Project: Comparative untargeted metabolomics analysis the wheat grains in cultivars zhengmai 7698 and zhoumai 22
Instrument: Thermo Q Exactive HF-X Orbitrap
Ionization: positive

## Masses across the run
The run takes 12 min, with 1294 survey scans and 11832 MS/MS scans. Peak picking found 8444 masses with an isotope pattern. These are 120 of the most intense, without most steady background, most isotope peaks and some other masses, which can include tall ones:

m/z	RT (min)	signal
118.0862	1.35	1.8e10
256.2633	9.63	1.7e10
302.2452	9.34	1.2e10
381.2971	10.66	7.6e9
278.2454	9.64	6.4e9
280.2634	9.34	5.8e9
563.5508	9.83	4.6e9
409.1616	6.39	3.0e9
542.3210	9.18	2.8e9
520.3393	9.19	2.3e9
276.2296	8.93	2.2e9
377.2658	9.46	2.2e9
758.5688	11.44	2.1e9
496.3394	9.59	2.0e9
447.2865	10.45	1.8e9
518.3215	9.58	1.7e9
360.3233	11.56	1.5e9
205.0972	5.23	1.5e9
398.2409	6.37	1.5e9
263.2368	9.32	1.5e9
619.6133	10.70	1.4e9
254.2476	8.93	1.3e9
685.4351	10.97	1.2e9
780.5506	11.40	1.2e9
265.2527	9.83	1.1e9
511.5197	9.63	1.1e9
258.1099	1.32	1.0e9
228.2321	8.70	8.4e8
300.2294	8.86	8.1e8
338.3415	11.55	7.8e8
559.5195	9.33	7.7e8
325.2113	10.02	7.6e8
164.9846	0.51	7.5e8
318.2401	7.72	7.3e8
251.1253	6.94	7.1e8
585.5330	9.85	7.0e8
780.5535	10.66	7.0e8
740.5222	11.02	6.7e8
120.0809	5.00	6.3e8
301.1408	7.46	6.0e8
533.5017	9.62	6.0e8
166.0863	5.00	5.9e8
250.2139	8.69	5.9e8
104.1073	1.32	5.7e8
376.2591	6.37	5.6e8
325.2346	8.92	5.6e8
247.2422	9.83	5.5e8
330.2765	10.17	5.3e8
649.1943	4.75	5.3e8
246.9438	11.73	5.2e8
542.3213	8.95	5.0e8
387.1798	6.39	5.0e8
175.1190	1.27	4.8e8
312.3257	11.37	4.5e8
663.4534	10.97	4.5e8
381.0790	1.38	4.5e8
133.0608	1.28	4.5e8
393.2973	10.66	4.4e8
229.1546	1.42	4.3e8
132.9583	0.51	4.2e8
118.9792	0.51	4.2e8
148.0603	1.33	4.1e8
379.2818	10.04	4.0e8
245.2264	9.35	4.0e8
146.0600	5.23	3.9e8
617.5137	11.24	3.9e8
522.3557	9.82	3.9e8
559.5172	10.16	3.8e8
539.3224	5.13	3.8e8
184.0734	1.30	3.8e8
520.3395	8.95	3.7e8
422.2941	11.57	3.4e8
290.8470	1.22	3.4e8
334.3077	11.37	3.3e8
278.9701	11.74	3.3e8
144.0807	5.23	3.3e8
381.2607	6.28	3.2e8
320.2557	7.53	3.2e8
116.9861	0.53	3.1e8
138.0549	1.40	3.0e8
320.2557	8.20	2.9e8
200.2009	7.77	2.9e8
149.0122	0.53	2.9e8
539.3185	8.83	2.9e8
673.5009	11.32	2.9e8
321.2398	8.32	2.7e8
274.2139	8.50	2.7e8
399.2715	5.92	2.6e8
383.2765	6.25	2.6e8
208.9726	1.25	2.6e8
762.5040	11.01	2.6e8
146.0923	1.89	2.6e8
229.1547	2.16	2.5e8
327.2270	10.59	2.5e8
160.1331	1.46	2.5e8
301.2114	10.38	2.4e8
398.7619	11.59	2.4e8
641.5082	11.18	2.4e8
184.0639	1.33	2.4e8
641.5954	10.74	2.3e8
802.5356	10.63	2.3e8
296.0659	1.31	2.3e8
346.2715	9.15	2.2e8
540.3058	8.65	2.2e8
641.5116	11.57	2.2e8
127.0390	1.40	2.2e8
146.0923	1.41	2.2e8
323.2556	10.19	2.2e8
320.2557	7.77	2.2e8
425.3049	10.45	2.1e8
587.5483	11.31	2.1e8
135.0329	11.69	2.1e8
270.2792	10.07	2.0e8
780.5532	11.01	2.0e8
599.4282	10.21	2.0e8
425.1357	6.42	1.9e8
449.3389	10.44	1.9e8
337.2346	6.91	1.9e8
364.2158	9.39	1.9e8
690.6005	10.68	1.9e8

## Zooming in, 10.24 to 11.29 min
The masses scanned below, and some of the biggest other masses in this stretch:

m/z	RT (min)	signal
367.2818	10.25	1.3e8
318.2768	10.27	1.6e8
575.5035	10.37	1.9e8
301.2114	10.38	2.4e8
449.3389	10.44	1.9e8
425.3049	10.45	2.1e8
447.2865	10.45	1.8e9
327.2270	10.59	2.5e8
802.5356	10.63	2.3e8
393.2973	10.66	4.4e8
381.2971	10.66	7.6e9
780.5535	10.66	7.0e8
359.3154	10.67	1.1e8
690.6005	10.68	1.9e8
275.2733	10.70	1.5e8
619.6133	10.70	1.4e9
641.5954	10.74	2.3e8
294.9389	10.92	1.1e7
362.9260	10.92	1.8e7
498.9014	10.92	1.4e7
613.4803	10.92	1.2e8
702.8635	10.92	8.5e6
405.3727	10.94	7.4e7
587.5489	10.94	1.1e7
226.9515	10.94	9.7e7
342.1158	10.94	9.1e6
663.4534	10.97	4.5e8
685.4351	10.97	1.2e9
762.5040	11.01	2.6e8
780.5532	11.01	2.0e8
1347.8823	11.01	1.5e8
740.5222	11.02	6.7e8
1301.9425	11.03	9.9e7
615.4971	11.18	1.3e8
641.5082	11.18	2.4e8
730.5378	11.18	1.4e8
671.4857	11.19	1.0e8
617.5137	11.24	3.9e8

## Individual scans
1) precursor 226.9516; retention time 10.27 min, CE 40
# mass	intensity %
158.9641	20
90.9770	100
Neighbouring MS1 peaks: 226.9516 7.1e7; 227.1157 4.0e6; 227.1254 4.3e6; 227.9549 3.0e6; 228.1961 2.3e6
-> Reads as salt cluster ion. A better scan would help confirm this.

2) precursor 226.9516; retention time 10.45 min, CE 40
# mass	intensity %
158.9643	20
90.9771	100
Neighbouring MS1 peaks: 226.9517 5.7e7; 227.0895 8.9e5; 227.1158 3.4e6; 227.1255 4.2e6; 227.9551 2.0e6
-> Reads as salt cluster ion.

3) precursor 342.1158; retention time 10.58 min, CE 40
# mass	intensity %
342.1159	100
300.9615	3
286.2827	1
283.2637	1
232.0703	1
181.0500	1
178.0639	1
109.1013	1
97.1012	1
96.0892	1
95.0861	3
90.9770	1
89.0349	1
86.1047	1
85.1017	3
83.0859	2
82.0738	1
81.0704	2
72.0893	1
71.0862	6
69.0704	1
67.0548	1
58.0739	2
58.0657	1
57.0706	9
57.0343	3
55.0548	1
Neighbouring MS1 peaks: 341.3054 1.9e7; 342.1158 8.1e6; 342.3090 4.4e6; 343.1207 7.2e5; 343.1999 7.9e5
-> Ranked ion formulas (unconfirmed): C13H21NNaO8+, score 0.52; C19H20NO3S+, score 0.16. The first would be C13H21NO8 as [M+Na]+. Assuming C13H21NNaO8+: fragment formulas: 181.0500 C9H9O4+, 109.1013 C8H13+, 97.1012 C7H13+, 95.0861 C7H11+, 85.1017 C6H13+, 83.0859 C6H11+, 81.0704 C6H9+, 71.0862 C5H11+, 69.0704 C5H9+, 67.0548 C5H7+, 58.0657 C3H8N+, 57.0706 C4H9+, 57.0343 C3H5O+, 55.0548 C4H7+.

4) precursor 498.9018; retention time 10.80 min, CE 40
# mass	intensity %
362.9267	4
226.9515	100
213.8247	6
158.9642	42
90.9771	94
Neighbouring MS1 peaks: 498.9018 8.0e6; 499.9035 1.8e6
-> Reads as salt cluster ion.

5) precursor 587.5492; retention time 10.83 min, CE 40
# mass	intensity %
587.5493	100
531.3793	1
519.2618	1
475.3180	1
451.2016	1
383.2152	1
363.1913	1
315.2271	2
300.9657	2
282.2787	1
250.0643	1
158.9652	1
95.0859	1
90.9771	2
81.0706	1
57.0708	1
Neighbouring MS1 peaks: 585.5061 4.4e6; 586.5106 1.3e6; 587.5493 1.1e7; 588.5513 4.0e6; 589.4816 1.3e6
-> Low-mass fragments fit 95.0859 C7H11+, 81.0706 C6H9+.

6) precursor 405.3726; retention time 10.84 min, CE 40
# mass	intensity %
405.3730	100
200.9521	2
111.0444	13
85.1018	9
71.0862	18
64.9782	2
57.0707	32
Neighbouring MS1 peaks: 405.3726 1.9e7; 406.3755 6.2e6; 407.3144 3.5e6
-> Composition C27H49O2+; not identified further.
Peak formulas, by exact mass:
- m/z 405.3730 C27H49O2+ precursor
- m/z 111.0444 C6H7O2+
- m/z 85.1018 C6H13+
- m/z 71.0862 C5H11+
- m/z 57.0707 C4H9+

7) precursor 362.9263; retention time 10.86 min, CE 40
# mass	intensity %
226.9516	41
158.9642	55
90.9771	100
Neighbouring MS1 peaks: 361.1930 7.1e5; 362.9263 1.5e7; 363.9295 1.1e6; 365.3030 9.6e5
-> Reads as salt cluster ion.

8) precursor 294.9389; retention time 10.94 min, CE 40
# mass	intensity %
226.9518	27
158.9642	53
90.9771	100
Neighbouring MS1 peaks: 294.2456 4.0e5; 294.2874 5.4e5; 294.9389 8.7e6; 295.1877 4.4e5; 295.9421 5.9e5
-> Reads as salt cluster ion.

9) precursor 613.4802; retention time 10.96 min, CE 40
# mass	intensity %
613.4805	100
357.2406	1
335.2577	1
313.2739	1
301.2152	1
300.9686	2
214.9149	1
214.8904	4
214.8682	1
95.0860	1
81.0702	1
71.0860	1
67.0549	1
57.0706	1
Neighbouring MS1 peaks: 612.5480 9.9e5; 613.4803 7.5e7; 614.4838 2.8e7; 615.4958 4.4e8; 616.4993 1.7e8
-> Low-mass fragments fit 95.0860 C7H11+, 81.0702 C6H9+, 71.0860 C5H11+, 67.0549 C5H7+, 57.0706 C4H9+.

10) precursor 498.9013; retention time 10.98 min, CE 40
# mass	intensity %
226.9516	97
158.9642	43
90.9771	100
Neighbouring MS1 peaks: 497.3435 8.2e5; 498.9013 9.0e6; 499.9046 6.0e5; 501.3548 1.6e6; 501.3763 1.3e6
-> Reads as salt cluster ion.

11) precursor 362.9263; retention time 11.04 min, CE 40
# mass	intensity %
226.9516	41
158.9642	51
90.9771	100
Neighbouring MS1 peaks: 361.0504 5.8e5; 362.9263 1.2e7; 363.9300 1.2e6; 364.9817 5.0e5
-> Reads as salt cluster ion.

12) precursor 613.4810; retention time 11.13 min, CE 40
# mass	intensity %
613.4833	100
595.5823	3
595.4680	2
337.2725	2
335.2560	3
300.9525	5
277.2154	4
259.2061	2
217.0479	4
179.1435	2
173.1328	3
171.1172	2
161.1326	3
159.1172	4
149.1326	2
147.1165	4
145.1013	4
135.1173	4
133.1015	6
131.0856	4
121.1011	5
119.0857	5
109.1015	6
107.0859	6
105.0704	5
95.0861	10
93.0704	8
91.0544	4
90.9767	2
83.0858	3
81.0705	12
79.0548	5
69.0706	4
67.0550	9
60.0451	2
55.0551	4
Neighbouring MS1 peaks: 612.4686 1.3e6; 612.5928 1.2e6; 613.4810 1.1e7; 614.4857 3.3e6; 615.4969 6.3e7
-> Likely formula C39H64O5 ([M+H]+, ion C39H65O5+).
Peak formulas, by exact mass:
- m/z 613.4833 C39H65O5+ precursor
- m/z 259.2061 C18H27O+
- m/z 179.1435 C12H19O+
- m/z 173.1328 C13H17+
- m/z 171.1172 C13H15+
- m/z 161.1326 C12H17+
- m/z 159.1172 C12H15+
- m/z 149.1326 C11H17+
- m/z 147.1165 C11H15+
- m/z 145.1013 C11H13+
- m/z 135.1173 C10H15+
- m/z 133.1015 C10H13+
- m/z 131.0856 C10H11+
- m/z 121.1011 C9H13+
- m/z 119.0857 C9H11+
- m/z 109.1015 C8H13+
- m/z 107.0859 C8H11+
- m/z 105.0704 C8H9+
- m/z 95.0861 C7H11+
- m/z 93.0704 C7H9+
- m/z 91.0544 C7H7+
- m/z 83.0858 C6H11+
- m/z 81.0705 C6H9+
- m/z 79.0548 C6H7+
- m/z 69.0706 C5H9+
- m/z 67.0550 C5H7+
- m/z 55.0551 C4H7+

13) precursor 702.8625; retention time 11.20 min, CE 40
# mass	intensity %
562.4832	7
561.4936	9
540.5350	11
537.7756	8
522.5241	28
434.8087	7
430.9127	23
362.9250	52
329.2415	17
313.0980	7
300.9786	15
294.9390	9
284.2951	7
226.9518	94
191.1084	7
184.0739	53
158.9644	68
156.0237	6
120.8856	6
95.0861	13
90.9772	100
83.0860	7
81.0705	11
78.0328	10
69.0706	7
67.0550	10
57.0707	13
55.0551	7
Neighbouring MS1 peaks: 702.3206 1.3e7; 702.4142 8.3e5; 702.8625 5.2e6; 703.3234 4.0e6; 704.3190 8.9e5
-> Low-mass fragments fit 95.0861 C7H11+, 83.0860 C6H11+, 81.0705 C6H9+, 69.0706 C5H9+, 67.0550 C5H7+, 57.0707 C4H9+. The spectrum may be mixed.

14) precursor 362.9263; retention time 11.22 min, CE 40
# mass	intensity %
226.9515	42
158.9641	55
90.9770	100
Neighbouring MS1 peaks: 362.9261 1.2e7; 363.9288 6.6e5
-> Reads as salt cluster ion.

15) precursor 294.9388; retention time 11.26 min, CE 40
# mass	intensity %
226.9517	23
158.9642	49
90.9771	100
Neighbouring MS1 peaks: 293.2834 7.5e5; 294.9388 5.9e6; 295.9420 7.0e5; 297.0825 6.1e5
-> Reads as salt cluster ion.

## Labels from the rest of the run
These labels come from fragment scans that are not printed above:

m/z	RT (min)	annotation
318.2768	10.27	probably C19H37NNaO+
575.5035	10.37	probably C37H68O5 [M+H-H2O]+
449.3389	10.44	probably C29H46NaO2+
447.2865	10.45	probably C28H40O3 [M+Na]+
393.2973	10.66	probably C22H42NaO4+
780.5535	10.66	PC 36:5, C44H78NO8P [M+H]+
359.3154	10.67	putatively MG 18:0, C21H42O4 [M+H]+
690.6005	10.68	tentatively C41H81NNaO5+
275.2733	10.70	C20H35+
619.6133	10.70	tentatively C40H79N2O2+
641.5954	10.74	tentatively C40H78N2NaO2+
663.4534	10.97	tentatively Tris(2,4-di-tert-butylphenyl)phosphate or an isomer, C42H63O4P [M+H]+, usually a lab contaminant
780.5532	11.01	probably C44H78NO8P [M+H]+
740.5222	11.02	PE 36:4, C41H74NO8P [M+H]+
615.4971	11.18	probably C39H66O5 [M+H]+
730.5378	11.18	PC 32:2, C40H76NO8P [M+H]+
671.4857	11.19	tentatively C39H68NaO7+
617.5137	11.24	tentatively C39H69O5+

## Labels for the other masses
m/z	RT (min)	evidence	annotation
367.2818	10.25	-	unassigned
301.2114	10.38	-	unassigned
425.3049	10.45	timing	probably [M+H]+ of the molecule that gives 447.2865 (C28H40O3)
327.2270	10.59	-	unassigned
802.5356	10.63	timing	probably [M+Na]+ of the molecule that gives 780.5535 (PC 36:5)
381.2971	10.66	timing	probably [M+Na]+ of the molecule that gives 359.3154 (putatively MG 18:0)
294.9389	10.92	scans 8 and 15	probably a salt cluster ion
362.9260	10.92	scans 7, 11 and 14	probably a salt cluster ion
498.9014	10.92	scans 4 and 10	probably a salt cluster ion
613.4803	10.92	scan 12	probably C39H64O5 [M+H]+
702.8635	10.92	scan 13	unassigned
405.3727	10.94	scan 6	C27H49O2+
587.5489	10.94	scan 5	unassigned
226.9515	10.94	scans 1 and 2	probably a salt cluster ion
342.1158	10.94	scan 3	unassigned
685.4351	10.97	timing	probably [M+Na]+ of the molecule that gives 663.4534 (tentatively Tris(2,4-di-tert-butylphenyl)phosphate or an isomer), usually a lab contaminant
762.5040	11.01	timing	probably [M+Na]+ of the molecule that gives 740.5222 (PE 36:4)
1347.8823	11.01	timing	probably [2M+Na]+ of the molecule that gives 663.4534 (tentatively Tris(2,4-di-tert-butylphenyl)phosphate or an isomer), usually a lab contaminant
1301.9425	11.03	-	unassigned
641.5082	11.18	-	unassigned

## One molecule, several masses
- At 10.45 min, 2 masses probably come from one molecule, C28H40O3: 447.2865 [M+Na]+ and 425.3049 [M+H]+.
- At 10.66 min, 2 masses probably come from one molecule, PC 36:5 (C44H78NO8P): 780.5535 [M+H]+ and 802.5356 [M+Na]+.
- At 10.67 min, 2 masses probably come from one molecule, putatively MG 18:0 (C21H42O4): 359.3154 [M+H]+ and 381.2971 [M+Na]+.
- At 10.97 min, 3 masses probably come from one molecule, tentatively Tris(2,4-di-tert-butylphenyl)phosphate or an isomer (C42H63O4P), usually a lab contaminant: 663.4534 [M+H]+, 685.4351 [M+Na]+ and 1347.8823 [2M+Na]+.
- At 11.02 min, 2 masses probably come from one molecule, PE 36:4 (C41H74NO8P): 740.5222 [M+H]+ and 762.5040 [M+Na]+.